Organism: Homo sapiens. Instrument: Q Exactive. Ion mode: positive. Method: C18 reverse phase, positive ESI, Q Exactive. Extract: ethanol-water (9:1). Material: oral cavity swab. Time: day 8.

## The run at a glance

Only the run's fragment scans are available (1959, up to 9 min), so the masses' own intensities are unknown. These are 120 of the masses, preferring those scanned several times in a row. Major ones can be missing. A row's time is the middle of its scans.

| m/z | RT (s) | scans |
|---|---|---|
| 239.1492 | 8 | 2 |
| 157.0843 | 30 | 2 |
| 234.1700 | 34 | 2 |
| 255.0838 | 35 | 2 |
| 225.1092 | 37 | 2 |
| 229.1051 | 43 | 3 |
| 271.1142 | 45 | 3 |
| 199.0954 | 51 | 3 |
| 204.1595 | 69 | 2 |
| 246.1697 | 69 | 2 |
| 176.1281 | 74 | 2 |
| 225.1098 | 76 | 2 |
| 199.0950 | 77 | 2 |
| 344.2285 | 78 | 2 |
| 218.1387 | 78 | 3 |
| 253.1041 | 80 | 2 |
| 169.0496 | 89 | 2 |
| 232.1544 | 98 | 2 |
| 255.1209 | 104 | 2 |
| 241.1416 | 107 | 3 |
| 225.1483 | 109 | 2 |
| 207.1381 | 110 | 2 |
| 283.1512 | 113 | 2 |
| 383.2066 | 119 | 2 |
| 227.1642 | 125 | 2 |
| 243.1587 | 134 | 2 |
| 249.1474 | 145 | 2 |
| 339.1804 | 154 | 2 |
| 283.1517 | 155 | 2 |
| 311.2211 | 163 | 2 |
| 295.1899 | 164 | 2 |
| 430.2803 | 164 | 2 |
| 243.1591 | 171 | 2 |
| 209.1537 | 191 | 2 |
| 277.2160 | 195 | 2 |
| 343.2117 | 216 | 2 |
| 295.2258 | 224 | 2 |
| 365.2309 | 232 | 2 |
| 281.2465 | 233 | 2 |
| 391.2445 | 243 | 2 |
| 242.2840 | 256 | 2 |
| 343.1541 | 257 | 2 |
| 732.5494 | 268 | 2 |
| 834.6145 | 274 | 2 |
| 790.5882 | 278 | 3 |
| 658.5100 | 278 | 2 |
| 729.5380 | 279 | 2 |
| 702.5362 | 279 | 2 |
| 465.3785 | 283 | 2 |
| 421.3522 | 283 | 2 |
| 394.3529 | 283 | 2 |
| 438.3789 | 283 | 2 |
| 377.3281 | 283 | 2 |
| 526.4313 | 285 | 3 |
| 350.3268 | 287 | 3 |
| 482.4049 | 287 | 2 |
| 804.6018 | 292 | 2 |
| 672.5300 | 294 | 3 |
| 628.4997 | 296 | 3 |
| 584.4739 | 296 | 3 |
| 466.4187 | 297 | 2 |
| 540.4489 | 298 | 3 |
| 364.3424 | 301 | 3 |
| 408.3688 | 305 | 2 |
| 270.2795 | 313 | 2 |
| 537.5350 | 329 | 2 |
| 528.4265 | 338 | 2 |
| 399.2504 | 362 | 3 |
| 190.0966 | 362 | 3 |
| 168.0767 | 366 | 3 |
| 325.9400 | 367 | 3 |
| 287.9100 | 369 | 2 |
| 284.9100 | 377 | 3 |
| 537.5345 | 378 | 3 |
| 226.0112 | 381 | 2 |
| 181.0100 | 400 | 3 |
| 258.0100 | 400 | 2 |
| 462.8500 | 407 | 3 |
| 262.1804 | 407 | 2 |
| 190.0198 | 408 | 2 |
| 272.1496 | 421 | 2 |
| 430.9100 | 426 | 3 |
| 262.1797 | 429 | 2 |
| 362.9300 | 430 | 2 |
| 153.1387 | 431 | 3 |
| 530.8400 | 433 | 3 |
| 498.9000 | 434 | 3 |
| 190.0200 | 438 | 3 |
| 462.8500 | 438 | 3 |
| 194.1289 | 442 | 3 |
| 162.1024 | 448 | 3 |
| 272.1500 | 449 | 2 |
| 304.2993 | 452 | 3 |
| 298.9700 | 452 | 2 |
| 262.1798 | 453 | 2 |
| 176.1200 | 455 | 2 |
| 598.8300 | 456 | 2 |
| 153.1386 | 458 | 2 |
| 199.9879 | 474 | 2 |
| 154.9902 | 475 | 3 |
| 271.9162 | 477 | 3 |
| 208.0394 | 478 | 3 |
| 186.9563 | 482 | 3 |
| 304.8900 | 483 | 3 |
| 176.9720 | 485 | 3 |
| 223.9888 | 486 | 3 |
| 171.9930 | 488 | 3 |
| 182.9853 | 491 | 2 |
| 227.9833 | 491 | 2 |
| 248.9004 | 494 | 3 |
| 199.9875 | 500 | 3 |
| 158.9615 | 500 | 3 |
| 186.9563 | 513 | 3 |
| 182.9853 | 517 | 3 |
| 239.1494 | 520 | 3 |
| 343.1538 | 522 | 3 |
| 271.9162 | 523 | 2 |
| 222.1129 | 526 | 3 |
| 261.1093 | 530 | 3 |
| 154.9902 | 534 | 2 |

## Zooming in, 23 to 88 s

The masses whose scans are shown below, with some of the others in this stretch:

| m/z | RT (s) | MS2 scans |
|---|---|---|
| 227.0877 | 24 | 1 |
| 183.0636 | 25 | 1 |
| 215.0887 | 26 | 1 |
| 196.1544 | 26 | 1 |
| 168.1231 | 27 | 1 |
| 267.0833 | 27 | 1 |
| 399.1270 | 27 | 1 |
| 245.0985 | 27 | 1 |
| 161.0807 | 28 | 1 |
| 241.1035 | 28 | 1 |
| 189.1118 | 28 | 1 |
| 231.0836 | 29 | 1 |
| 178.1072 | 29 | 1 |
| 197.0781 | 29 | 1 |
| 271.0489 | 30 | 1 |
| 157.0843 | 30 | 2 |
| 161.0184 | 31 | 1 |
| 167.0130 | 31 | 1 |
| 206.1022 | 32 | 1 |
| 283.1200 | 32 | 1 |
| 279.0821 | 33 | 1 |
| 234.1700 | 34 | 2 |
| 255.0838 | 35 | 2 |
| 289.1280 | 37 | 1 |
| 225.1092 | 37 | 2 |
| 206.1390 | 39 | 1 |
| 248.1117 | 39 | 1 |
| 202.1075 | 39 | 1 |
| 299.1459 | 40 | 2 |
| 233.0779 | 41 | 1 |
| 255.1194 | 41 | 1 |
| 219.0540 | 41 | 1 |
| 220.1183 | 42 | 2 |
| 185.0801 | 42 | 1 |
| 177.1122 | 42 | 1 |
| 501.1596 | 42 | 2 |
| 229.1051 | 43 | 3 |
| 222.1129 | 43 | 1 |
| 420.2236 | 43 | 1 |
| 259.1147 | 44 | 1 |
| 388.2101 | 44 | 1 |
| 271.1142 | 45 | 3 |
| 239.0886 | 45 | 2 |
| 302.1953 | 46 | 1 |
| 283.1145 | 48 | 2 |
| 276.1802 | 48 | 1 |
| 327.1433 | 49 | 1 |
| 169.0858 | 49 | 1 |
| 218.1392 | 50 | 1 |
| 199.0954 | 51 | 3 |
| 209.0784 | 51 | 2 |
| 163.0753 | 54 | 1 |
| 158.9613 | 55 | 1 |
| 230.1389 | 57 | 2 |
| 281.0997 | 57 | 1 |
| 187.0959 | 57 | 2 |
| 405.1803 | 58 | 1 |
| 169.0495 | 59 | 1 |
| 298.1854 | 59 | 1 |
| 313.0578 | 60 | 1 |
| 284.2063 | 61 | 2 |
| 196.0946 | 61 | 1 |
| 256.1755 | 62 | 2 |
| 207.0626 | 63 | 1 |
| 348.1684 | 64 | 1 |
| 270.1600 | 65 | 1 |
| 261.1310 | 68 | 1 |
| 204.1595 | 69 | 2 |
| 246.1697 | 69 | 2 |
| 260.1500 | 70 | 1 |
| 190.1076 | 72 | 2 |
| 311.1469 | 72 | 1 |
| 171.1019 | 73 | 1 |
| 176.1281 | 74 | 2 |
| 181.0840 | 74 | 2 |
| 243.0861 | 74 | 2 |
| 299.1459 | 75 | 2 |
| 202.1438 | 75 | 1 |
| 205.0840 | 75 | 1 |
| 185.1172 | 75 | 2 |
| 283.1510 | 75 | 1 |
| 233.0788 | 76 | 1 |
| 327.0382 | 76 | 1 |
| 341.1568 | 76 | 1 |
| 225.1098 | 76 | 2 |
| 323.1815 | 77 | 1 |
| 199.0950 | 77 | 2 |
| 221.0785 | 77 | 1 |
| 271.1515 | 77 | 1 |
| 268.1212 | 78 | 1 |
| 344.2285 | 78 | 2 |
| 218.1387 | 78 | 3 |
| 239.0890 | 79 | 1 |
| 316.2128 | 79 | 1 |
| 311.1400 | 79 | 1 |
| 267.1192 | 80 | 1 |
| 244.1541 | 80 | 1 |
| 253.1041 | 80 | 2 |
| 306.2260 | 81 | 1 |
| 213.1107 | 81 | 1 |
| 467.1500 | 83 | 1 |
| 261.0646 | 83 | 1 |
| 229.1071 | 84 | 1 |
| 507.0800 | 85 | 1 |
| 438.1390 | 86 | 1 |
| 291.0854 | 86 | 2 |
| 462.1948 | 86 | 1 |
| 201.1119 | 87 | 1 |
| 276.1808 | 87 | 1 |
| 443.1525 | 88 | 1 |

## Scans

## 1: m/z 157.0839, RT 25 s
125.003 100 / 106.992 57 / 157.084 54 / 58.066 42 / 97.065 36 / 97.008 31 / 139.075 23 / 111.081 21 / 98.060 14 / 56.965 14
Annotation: Tentative composition C6H14NaO3+. A better scan would help confirm this. Some main peaks are unassigned, so the spectrum may be mixed.

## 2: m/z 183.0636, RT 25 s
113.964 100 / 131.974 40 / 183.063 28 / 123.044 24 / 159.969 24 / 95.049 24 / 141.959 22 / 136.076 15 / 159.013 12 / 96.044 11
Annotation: Tentative composition C7H12NaO4+. This ion alone may not settle the call. Some main peaks are unassigned, so the spectrum may be mixed.

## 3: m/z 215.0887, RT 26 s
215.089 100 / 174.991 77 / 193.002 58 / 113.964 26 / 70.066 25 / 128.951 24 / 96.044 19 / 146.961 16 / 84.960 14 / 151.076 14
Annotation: No annotation.

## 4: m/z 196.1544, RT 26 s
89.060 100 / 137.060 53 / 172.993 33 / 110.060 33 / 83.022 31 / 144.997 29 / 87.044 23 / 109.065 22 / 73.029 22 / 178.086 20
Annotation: Tentative composition C8H22NO4+.

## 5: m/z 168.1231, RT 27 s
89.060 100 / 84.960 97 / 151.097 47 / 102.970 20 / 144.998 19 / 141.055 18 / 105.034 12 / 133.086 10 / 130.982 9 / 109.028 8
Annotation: [M+NH4]+ of C6H14O4; best candidate, uncertain: Triethylene glycol, OCCOCCOCCO.

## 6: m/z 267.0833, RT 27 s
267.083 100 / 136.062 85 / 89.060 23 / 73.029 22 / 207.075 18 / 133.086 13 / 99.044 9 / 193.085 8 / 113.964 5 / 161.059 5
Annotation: Tentative composition C11H16NaO6+. A better scan would help confirm this.

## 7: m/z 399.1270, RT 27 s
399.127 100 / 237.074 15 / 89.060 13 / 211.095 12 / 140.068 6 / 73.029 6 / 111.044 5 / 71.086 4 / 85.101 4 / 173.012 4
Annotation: Tentative composition C16H24NaO10+.
Annotated peaks: m/z 71.086 C5H11+; m/z 73.029 C3H5O2+; m/z 85.101 C6H13+; m/z 89.060 C4H9O2+; m/z 111.044 C6H7O2+; m/z 211.095 C9H16NaO4+ (C7H8O6 lost); m/z 237.074 C10H14NaO5+ (C6H10O5 lost); m/z 399.127 C16H24NaO10+ precursor

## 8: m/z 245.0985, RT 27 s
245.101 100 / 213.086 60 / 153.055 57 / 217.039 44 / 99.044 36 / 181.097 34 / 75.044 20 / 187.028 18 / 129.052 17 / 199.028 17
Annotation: Tentative composition C9H18NaO6+. A better scan would help confirm this.

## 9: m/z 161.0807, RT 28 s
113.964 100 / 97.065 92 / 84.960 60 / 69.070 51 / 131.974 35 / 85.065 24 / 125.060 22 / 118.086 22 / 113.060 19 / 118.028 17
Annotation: Likely formula C7H12O4 ([M+H]+, ion C7H13O4+). Some main peaks are unassigned, so the spectrum may be mixed.

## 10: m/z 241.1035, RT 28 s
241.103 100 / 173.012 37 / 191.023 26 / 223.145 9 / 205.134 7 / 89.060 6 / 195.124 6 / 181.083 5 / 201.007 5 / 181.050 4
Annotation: Mass differences fit C2H4O2 to 181.083. Low-mass fragments fit 89.060 C4H9O2+.

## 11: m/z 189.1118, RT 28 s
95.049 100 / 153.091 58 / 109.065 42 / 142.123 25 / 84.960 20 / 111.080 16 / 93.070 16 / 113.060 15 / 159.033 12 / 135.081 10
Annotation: Likely formula C9H16O4 ([M+H]+, ion C9H17O4+).
Annotated peaks: m/z 93.070 C7H9+; m/z 95.049 C6H7O+; m/z 109.065 C7H9O+; m/z 111.080 C7H11O+ (C2H6O3 lost); m/z 113.060 C6H9O2+ (C3H8O2 lost); m/z 135.081 C9H11O+ (3 H2O lost); m/z 153.091 C9H13O2+ (2 H2O lost)

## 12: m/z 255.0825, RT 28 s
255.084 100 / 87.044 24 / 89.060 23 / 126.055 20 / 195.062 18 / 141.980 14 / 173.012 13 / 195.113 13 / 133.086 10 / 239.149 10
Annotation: Tentative composition C10H16NaO6+.

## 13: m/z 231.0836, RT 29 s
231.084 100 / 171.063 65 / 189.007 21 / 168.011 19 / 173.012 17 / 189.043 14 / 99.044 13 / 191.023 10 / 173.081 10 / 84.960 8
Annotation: The ion is C8H16NaO6+. A better scan would help confirm this.

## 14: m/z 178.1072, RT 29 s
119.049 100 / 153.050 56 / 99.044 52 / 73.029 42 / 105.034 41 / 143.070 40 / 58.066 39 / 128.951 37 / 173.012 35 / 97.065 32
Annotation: Elutes with scan 9, and together they fit one molecule, C7H12O4, as [M+H]+ there and [M+NH4]+ here. So this ion is probably C7H16NO4+.

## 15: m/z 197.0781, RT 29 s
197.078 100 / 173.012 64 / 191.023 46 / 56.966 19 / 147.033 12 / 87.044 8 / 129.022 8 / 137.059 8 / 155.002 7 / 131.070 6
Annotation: Tentative composition C8H14NaO4+. A better scan would help confirm this. Some main peaks are unassigned, so the spectrum may be mixed.

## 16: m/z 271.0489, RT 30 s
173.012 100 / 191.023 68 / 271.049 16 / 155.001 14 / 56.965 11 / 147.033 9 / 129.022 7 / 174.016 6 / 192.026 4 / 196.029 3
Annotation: Reads as metal adduct ion.

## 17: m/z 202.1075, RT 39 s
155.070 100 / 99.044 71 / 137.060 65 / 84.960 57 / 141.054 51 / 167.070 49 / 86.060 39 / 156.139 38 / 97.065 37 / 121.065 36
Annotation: [M+H]+ of C9H15NO4; best candidate, uncertain: 4-(4-oxopentanoylamino)butanoic acid, CC(=O)CCC(=O)NCCCC(=O)O.
Annotated peaks: m/z 86.060 C4H8NO+ (C5H8O3 lost); m/z 97.065 C6H9O+ (C3H7NO3 lost); m/z 99.044 C5H7O2+ (C4H9NO2 lost); m/z 121.065 C8H9O+; m/z 137.060 C8H9O2+; m/z 141.054 C7H9O3+ (C2H7NO lost); m/z 155.070 C8H11O3+ (CH5NO lost); m/z 167.070 C9H11O3+ (H2O + NH3 lost)
Ranked candidates for C9H15NO4 [M+H]+: 4-(4-oxopentanoylamino)butanoic acid, CC(=O)CCC(=O)NCCCC(=O)O: 0.70; not listed: 0.30

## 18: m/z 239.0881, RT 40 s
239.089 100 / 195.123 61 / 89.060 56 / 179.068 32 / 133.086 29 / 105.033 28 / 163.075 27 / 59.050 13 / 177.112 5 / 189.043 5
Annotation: Tentative composition C10H16NaO5+. A better scan would help confirm this.
Annotated peaks: m/z 59.050 C3H7O+ (C7H9NaO4 lost); m/z 89.060 C4H9O2+ (C6H7NaO3 lost); m/z 105.033 C7H5O+; m/z 133.086 C6H13O3+ (C4H3NaO2 lost); m/z 163.075 C10H11O2+; m/z 179.068 C8H12NaO3+ (C2H4O2 lost); m/z 239.089 C10H16NaO5+ precursor

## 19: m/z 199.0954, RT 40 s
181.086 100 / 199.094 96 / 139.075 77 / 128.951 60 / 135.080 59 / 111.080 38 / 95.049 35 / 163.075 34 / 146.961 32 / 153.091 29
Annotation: Mass differences fit H2O to 181.086, 2 H2O to 163.075, C2H4O2 to 139.075, CH2O2 + H2O to 135.080.

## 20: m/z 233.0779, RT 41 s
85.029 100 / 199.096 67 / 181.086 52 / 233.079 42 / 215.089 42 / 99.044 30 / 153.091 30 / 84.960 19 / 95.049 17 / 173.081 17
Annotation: Tentative composition C11H14NaO4+. The call may need more than this one scan.
Annotated peaks: m/z 85.029 C4H5O2+ (C7H9NaO2 lost); m/z 95.049 C6H7O+ (C5H7NaO3 lost); m/z 99.044 C5H7O2+ (C6H7NaO2 lost); m/z 153.091 C9H13O2+ (C2HNaO2 lost); m/z 173.081 C8H13O4+ (C3HNa lost); m/z 181.086 C10H13O3+ (CHNaO lost); m/z 233.079 C11H14NaO4+ precursor

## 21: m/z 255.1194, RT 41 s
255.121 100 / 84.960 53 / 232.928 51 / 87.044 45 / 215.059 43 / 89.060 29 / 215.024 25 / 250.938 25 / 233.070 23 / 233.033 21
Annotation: Tentative composition C11H20NaO5+. A better scan would help confirm this. Some main peaks are unassigned, so the spectrum may be mixed.

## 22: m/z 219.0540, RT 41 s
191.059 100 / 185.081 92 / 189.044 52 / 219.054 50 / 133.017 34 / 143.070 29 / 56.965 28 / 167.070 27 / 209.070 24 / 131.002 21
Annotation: Likely calcium adduct ion: CaC7H15O5+. A better scan would help confirm this.

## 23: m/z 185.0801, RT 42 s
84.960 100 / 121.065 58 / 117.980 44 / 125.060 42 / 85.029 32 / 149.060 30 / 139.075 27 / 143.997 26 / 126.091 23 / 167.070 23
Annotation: Elutes with scan 17, and together they fit one molecule, C9H15NO4, as [M+H]+ there and [M+H-NH3]+ here. That would make the ion C9H13O4+.
Annotated peaks: m/z 85.029 C4H5O2+ (C5H8O2 lost); m/z 121.065 C8H9O+ (CH2O2 + H2O lost); m/z 125.060 C7H9O2+ (C2H4O2 lost); m/z 139.075 C8H11O2+ (CH2O2 lost); m/z 149.060 C9H9O2+ (2 H2O lost); m/z 167.070 C9H11O3+ (H2O lost)

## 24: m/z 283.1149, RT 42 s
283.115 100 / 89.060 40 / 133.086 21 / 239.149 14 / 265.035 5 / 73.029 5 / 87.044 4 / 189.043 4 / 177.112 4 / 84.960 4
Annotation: Likely formula C12H20O6 ([M+Na]+, ion C12H20NaO6+). A better scan would help confirm this.
Annotated peaks: m/z 73.029 C3H5O2+; m/z 87.044 C4H7O2+ (C8H13NaO4 lost); m/z 89.060 C4H9O2+ (C8H11NaO4 lost); m/z 133.086 C6H13O3+ (C6H7NaO3 lost); m/z 177.112 C8H17O4+ (C4H3NaO2 lost); m/z 283.115 C12H20NaO6+ precursor

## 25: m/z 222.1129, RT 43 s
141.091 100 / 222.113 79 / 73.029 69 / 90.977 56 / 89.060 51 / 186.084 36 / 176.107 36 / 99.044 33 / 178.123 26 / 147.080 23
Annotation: Likely formula C12H15NO3 ([M+H]+, ion C12H16NO3+).
Annotated peaks: m/z 73.029 C3H5O2+ (C9H11NO lost); m/z 99.044 C5H7O2+ (C7H9NO lost); m/z 141.091 C8H13O2+ (C4H3NO lost); m/z 147.080 C10H11O+ (C2H5NO2 lost); m/z 176.107 C11H14NO+ (CH2O2 lost); m/z 178.123 C11H16NO+ (CO2 lost); m/z 222.113 C12H16NO3+ precursor

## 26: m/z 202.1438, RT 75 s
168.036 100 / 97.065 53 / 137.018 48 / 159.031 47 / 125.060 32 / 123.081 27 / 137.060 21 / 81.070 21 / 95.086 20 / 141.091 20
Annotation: Likely formula C10H16O3 ([M+NH4]+, ion C10H20NO3+).
Annotated peaks: m/z 81.070 C6H9+ (C4H11NO3 lost); m/z 95.086 C7H11+ (C3H9NO3 lost); m/z 97.065 C6H9O+ (C4H11NO2 lost); m/z 123.081 C8H11O+; m/z 125.060 C7H9O2+; m/z 141.091 C8H13O2+ (C2H7NO lost)

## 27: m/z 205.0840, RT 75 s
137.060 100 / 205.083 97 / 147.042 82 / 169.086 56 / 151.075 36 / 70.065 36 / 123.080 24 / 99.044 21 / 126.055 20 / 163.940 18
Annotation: Low-mass fragments fit 70.065 C4H8N+.

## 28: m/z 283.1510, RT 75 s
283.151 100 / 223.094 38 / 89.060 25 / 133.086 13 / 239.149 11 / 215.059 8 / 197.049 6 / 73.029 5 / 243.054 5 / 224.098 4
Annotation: Likely formula C13H24O5 ([M+Na]+, ion C13H24NaO5+). A better scan would help confirm this.
Annotated peaks: m/z 73.029 C3H5O2+; m/z 89.060 C4H9O2+ (C9H15NaO3 lost); m/z 133.086 C6H13O3+ (C7H11NaO2 lost); m/z 223.094 C10H16NaO4+ (C3H8O lost); m/z 283.151 C13H24NaO5+ precursor

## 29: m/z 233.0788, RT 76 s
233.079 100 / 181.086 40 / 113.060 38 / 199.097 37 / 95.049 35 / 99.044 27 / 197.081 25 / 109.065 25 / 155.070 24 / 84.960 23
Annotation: Likely formula C11H14O4 ([M+Na]+, ion C11H14NaO4+).
Annotated peaks: m/z 95.049 C6H7O+ (C5H7NaO3 lost); m/z 99.044 C5H7O2+ (C6H7NaO2 lost); m/z 109.065 C7H9O+ (C4H5NaO3 lost); m/z 113.060 C6H9O2+ (C5H5NaO2 lost); m/z 155.070 C8H11O3+ (C3H3NaO lost); m/z 181.086 C10H13O3+ (CHNaO lost); m/z 197.081 C10H13O4+ (CHNa lost); m/z 233.079 C11H14NaO4+ precursor

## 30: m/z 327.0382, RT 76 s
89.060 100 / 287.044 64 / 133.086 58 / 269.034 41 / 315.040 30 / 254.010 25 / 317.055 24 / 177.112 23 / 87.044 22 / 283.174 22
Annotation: Formula candidates: C10H17O8P2+ 0.16. Low-mass fragments fit 89.060 C4H9O2+, 87.044 C4H7O2+.

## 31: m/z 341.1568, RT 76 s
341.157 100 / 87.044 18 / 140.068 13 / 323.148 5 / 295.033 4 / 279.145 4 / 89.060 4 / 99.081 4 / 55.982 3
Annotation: Mass differences fit H2O to 323.148. Low-mass fragments fit 99.081 C6H11O+, 89.060 C4H9O2+, 87.044 C4H7O2+.

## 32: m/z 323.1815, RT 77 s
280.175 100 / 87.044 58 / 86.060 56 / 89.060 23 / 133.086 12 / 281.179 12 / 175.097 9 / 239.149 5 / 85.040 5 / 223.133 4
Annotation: Formula candidates: C13H27N2O7+ 0.31. Mass differences fit HNCO to 280.175. Low-mass fragments fit 89.060 C4H9O2+, 87.044 C4H7O2+, 86.060 C4H8NO+.

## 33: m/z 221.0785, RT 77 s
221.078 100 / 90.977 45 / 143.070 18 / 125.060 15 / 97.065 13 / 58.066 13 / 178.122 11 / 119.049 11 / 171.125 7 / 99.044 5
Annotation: Tentative composition C10H14NaO4+. A better scan would help confirm this.

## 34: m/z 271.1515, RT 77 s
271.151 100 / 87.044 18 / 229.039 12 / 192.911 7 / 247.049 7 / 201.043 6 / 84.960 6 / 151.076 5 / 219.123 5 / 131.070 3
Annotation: Tentative composition C12H24NaO5+.

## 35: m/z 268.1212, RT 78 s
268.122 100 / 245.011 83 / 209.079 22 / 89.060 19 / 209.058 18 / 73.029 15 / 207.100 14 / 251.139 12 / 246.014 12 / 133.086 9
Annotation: Low-mass fragments fit 89.060 C4H9O2+, 73.029 C3H5O2+.

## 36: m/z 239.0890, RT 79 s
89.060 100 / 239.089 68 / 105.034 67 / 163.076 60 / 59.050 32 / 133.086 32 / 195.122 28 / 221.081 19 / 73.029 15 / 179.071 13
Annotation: Tentative composition C10H16NaO5+. This ion alone may not settle the call.
Annotated peaks: m/z 59.050 C3H7O+ (C7H9NaO4 lost); m/z 73.029 C3H5O2+ (C7H11NaO3 lost); m/z 89.060 C4H9O2+ (C6H7NaO3 lost); m/z 105.034 C7H5O+; m/z 133.086 C6H13O3+ (C4H3NaO2 lost); m/z 163.076 C10H11O2+; m/z 179.071 C10H11O3+; m/z 239.089 C10H16NaO5+ precursor

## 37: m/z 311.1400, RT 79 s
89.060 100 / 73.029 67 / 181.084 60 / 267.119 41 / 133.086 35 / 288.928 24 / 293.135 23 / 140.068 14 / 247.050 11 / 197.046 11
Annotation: Low-mass fragments fit 89.060 C4H9O2+, 73.029 C3H5O2+.

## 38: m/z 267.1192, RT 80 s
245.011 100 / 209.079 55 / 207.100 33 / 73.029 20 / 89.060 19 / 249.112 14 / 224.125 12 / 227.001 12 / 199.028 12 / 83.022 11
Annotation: Low-mass fragments fit 89.060 C4H9O2+, 73.029 C3H5O2+.

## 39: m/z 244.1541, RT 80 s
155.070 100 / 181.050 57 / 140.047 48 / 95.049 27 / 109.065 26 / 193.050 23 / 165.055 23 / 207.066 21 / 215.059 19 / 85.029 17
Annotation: Likely formula C12H18O4 ([M+NH4]+, ion C12H22NO4+).
Annotated peaks: m/z 85.029 C4H5O2+ (C8H17NO2 lost); m/z 95.049 C6H7O+ (C6H15NO3 lost); m/z 109.065 C7H9O+ (C5H13NO3 lost); m/z 140.047 C7H8O3+•; m/z 155.070 C8H11O3+ (C4H11NO lost)

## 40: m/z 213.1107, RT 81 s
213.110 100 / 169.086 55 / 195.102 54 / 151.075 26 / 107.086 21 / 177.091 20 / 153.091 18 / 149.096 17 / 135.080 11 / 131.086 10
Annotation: Formula candidates: C11H17O4+ 0.87. Under C11H17O4+: peaks explained: 195.102 C11H15O3+, 177.091 C11H13O2+, 169.086 C9H13O3+, 153.091 C9H13O2+, 151.075 C9H11O2+, 149.096 C10H13O+, 135.080 C9H11O+, 131.086 C10H11+, 107.086 C8H11+. Mass differences fit H2O to 195.102.

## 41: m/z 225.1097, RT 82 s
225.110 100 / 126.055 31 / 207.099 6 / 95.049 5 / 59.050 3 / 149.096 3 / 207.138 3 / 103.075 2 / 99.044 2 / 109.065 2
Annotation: Tentative composition C10H18NaO4+. A better scan would help confirm this.

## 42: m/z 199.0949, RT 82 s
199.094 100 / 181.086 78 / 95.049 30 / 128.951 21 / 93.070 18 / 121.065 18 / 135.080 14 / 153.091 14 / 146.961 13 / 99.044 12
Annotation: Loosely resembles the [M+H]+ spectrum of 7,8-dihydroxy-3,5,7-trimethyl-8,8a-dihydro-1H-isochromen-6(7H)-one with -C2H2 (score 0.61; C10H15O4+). Low-mass fragments fit 93.070 C7H9+.

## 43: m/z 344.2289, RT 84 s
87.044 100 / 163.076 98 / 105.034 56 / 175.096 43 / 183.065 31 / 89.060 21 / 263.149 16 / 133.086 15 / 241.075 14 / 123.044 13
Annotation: [M+NH4]+ of C14H30O8; best candidate, uncertain: heptaethylene glycol, OCCOCCOCCOCCOCCOCCOCCO.
Annotated peaks: m/z 87.044 C4H7O2+; m/z 89.060 C4H9O2+; m/z 105.034 C7H5O+; m/z 123.044 C7H7O2+; m/z 133.086 C6H13O3+; m/z 163.076 C10H11O2+; m/z 175.096 C8H15O4+; m/z 183.065 C9H11O4+; m/z 263.149 C12H23O6+
Ranked candidates for C14H30O8 [M+NH4]+: heptaethylene glycol, OCCOCCOCCOCCOCCOCCOCCO: 0.70; not listed: 0.30

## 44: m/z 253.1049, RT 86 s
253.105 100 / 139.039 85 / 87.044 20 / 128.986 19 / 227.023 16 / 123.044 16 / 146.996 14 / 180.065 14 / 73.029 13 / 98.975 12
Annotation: Likely formula C11H18O5 ([M+Na]+, ion C11H18NaO5+).
Annotated peaks: m/z 73.029 C3H5O2+ (C8H13NaO3 lost); m/z 87.044 C4H7O2+ (C7H11NaO3 lost); m/z 123.044 C7H7O2+; m/z 139.039 C7H7O3+; m/z 253.105 C11H18NaO5+ precursor

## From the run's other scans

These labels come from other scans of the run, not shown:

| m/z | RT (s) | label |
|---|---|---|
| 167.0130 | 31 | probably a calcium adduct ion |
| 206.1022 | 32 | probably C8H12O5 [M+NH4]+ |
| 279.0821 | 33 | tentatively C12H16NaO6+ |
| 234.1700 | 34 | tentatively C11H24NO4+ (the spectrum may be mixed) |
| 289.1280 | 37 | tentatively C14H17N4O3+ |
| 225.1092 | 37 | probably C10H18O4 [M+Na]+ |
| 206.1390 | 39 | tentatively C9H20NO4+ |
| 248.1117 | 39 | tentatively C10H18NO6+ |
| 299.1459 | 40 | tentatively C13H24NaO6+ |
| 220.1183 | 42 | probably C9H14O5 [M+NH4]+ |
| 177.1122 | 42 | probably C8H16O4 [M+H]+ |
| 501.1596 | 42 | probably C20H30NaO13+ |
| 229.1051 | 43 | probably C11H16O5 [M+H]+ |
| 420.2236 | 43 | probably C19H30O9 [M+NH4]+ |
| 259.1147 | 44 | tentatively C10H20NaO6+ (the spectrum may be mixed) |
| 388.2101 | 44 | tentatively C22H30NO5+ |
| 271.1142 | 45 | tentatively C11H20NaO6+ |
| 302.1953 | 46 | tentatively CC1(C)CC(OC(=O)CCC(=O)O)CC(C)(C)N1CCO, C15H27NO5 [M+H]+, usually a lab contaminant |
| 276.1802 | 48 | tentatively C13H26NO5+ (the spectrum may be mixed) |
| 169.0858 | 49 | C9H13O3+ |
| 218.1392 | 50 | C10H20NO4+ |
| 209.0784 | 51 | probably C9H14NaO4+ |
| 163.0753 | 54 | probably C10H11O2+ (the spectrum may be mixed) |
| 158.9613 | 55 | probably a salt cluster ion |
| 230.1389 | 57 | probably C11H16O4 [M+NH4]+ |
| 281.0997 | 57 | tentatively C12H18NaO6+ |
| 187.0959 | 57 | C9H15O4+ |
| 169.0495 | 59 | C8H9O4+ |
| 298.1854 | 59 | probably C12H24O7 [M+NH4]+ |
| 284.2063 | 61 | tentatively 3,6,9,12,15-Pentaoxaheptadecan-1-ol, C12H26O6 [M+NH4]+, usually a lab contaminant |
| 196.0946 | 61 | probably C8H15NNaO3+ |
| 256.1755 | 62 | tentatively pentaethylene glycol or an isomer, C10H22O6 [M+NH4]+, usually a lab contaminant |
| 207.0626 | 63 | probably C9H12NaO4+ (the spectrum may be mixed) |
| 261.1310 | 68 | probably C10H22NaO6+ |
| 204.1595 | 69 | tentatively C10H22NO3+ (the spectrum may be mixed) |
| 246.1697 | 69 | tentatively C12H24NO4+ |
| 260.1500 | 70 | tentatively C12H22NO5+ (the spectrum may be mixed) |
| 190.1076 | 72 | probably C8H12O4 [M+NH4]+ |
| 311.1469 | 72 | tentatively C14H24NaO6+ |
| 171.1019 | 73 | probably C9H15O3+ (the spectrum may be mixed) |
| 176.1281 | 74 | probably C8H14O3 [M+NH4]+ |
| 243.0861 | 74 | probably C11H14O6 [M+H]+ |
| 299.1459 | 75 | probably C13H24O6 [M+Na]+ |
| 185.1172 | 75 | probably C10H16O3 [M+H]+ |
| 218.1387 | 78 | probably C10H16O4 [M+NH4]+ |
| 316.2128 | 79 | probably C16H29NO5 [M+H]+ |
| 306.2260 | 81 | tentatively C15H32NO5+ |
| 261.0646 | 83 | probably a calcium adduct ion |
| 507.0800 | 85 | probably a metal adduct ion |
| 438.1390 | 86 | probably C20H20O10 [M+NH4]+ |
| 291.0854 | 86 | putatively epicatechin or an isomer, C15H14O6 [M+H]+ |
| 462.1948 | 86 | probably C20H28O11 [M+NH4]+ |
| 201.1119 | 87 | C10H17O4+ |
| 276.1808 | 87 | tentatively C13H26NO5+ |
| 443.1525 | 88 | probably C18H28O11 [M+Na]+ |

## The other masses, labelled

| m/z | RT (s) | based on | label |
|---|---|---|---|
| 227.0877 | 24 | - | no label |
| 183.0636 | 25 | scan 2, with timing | probably [M+Na]+ of the molecule that gives 161.0807 (C7H12O4) |
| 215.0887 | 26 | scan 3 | no label |
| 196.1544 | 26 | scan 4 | tentatively C8H22NO4+ |
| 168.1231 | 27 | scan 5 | tentatively Triethylene glycol, C6H14O4 [M+NH4]+, usually a lab contaminant |
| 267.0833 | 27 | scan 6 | tentatively C11H16NaO6+ |
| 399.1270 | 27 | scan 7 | tentatively C16H24NaO10+ |
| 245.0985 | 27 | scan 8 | tentatively C9H18NaO6+ |
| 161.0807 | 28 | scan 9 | probably C7H12O4 [M+H]+ (the spectrum may be mixed) |
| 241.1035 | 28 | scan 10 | no label |
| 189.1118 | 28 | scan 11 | probably C9H16O4 [M+H]+ |
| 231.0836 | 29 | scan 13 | probably C8H16NaO6+ |
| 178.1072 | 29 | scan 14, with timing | probably [M+NH4]+ of the molecule that gives 161.0807 (C7H12O4) |
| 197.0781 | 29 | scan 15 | tentatively C8H14NaO4+ (the spectrum may be mixed) |
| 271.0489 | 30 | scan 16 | probably a metal adduct ion |
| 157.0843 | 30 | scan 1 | tentatively C6H14NaO3+ (the spectrum may be mixed) |
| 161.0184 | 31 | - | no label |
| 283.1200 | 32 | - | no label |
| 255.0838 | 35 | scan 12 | tentatively C10H16NaO6+ |
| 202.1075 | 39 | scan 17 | tentatively 4-(4-oxopentanoylamino)butanoic acid, C9H15NO4 [M+H]+ |
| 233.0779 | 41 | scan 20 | tentatively C11H14NaO4+ |
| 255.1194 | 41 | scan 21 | tentatively C11H20NaO5+ (the spectrum may be mixed) |
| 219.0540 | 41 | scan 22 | probably a calcium adduct ion |
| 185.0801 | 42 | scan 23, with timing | probably [M+H-NH3]+ of the molecule that gives 202.1075 (tentatively 4-(4-oxopentanoylamino)butanoic acid) |
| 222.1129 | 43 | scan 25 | probably C12H15NO3 [M+H]+ |
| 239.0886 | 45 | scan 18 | tentatively C10H16NaO5+ |
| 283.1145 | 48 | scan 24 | probably C12H20O6 [M+Na]+ |
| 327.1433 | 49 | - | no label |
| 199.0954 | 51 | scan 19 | no label |
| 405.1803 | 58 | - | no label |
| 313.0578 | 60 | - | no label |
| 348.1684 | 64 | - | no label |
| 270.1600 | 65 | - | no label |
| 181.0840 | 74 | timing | probably [M+Na]+ of the molecule that gives 176.1281 (C8H14O3) |
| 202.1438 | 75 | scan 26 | probably C10H16O3 [M+NH4]+ |
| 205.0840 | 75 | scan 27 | no label |
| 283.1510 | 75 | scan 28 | probably C13H24O5 [M+Na]+ |
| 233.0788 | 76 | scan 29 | probably C11H14O4 [M+Na]+ |
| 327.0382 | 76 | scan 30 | no label |
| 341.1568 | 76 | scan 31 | no label |
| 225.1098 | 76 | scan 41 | tentatively C10H18NaO4+ |
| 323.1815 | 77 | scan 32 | no label |
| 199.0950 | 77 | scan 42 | no label |
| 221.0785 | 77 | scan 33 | tentatively C10H14NaO4+ |
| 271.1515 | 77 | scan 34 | tentatively C12H24NaO5+ |
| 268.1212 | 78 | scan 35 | no label |
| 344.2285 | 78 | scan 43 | tentatively heptaethylene glycol, C14H30O8 [M+NH4]+, usually a lab contaminant |
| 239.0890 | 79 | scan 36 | tentatively C10H16NaO5+ |
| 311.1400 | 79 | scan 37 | no label |
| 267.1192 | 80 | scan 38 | no label |
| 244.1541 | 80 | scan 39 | probably C12H18O4 [M+NH4]+ |
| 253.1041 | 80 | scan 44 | probably C11H18O5 [M+Na]+ |
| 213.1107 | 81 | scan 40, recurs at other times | no label (perhaps background, or a peak's tail) |
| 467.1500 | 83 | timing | probably [M+Na]+ of the molecule that gives 462.1948 (C20H28O11) |
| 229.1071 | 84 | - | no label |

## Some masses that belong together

- At 28 s, 3 masses probably come from one molecule, C7H12O4: 161.0807 [M+H]+, 183.0636 [M+Na]+ and 178.1072 [M+NH4]+.
- At 39 s, 2 masses probably come from one molecule, tentatively 4-(4-oxopentanoylamino)butanoic acid (C9H15NO4): 202.1075 [M+H]+ and 185.0801 [M+H-NH3]+.
- At 74 s, 2 masses probably come from one molecule, C8H14O3: 176.1281 [M+NH4]+ and 181.0840 [M+Na]+.
- At 86 s, 2 masses probably come from one molecule, C20H28O11: 462.1948 [M+NH4]+ and 467.1500 [M+Na]+.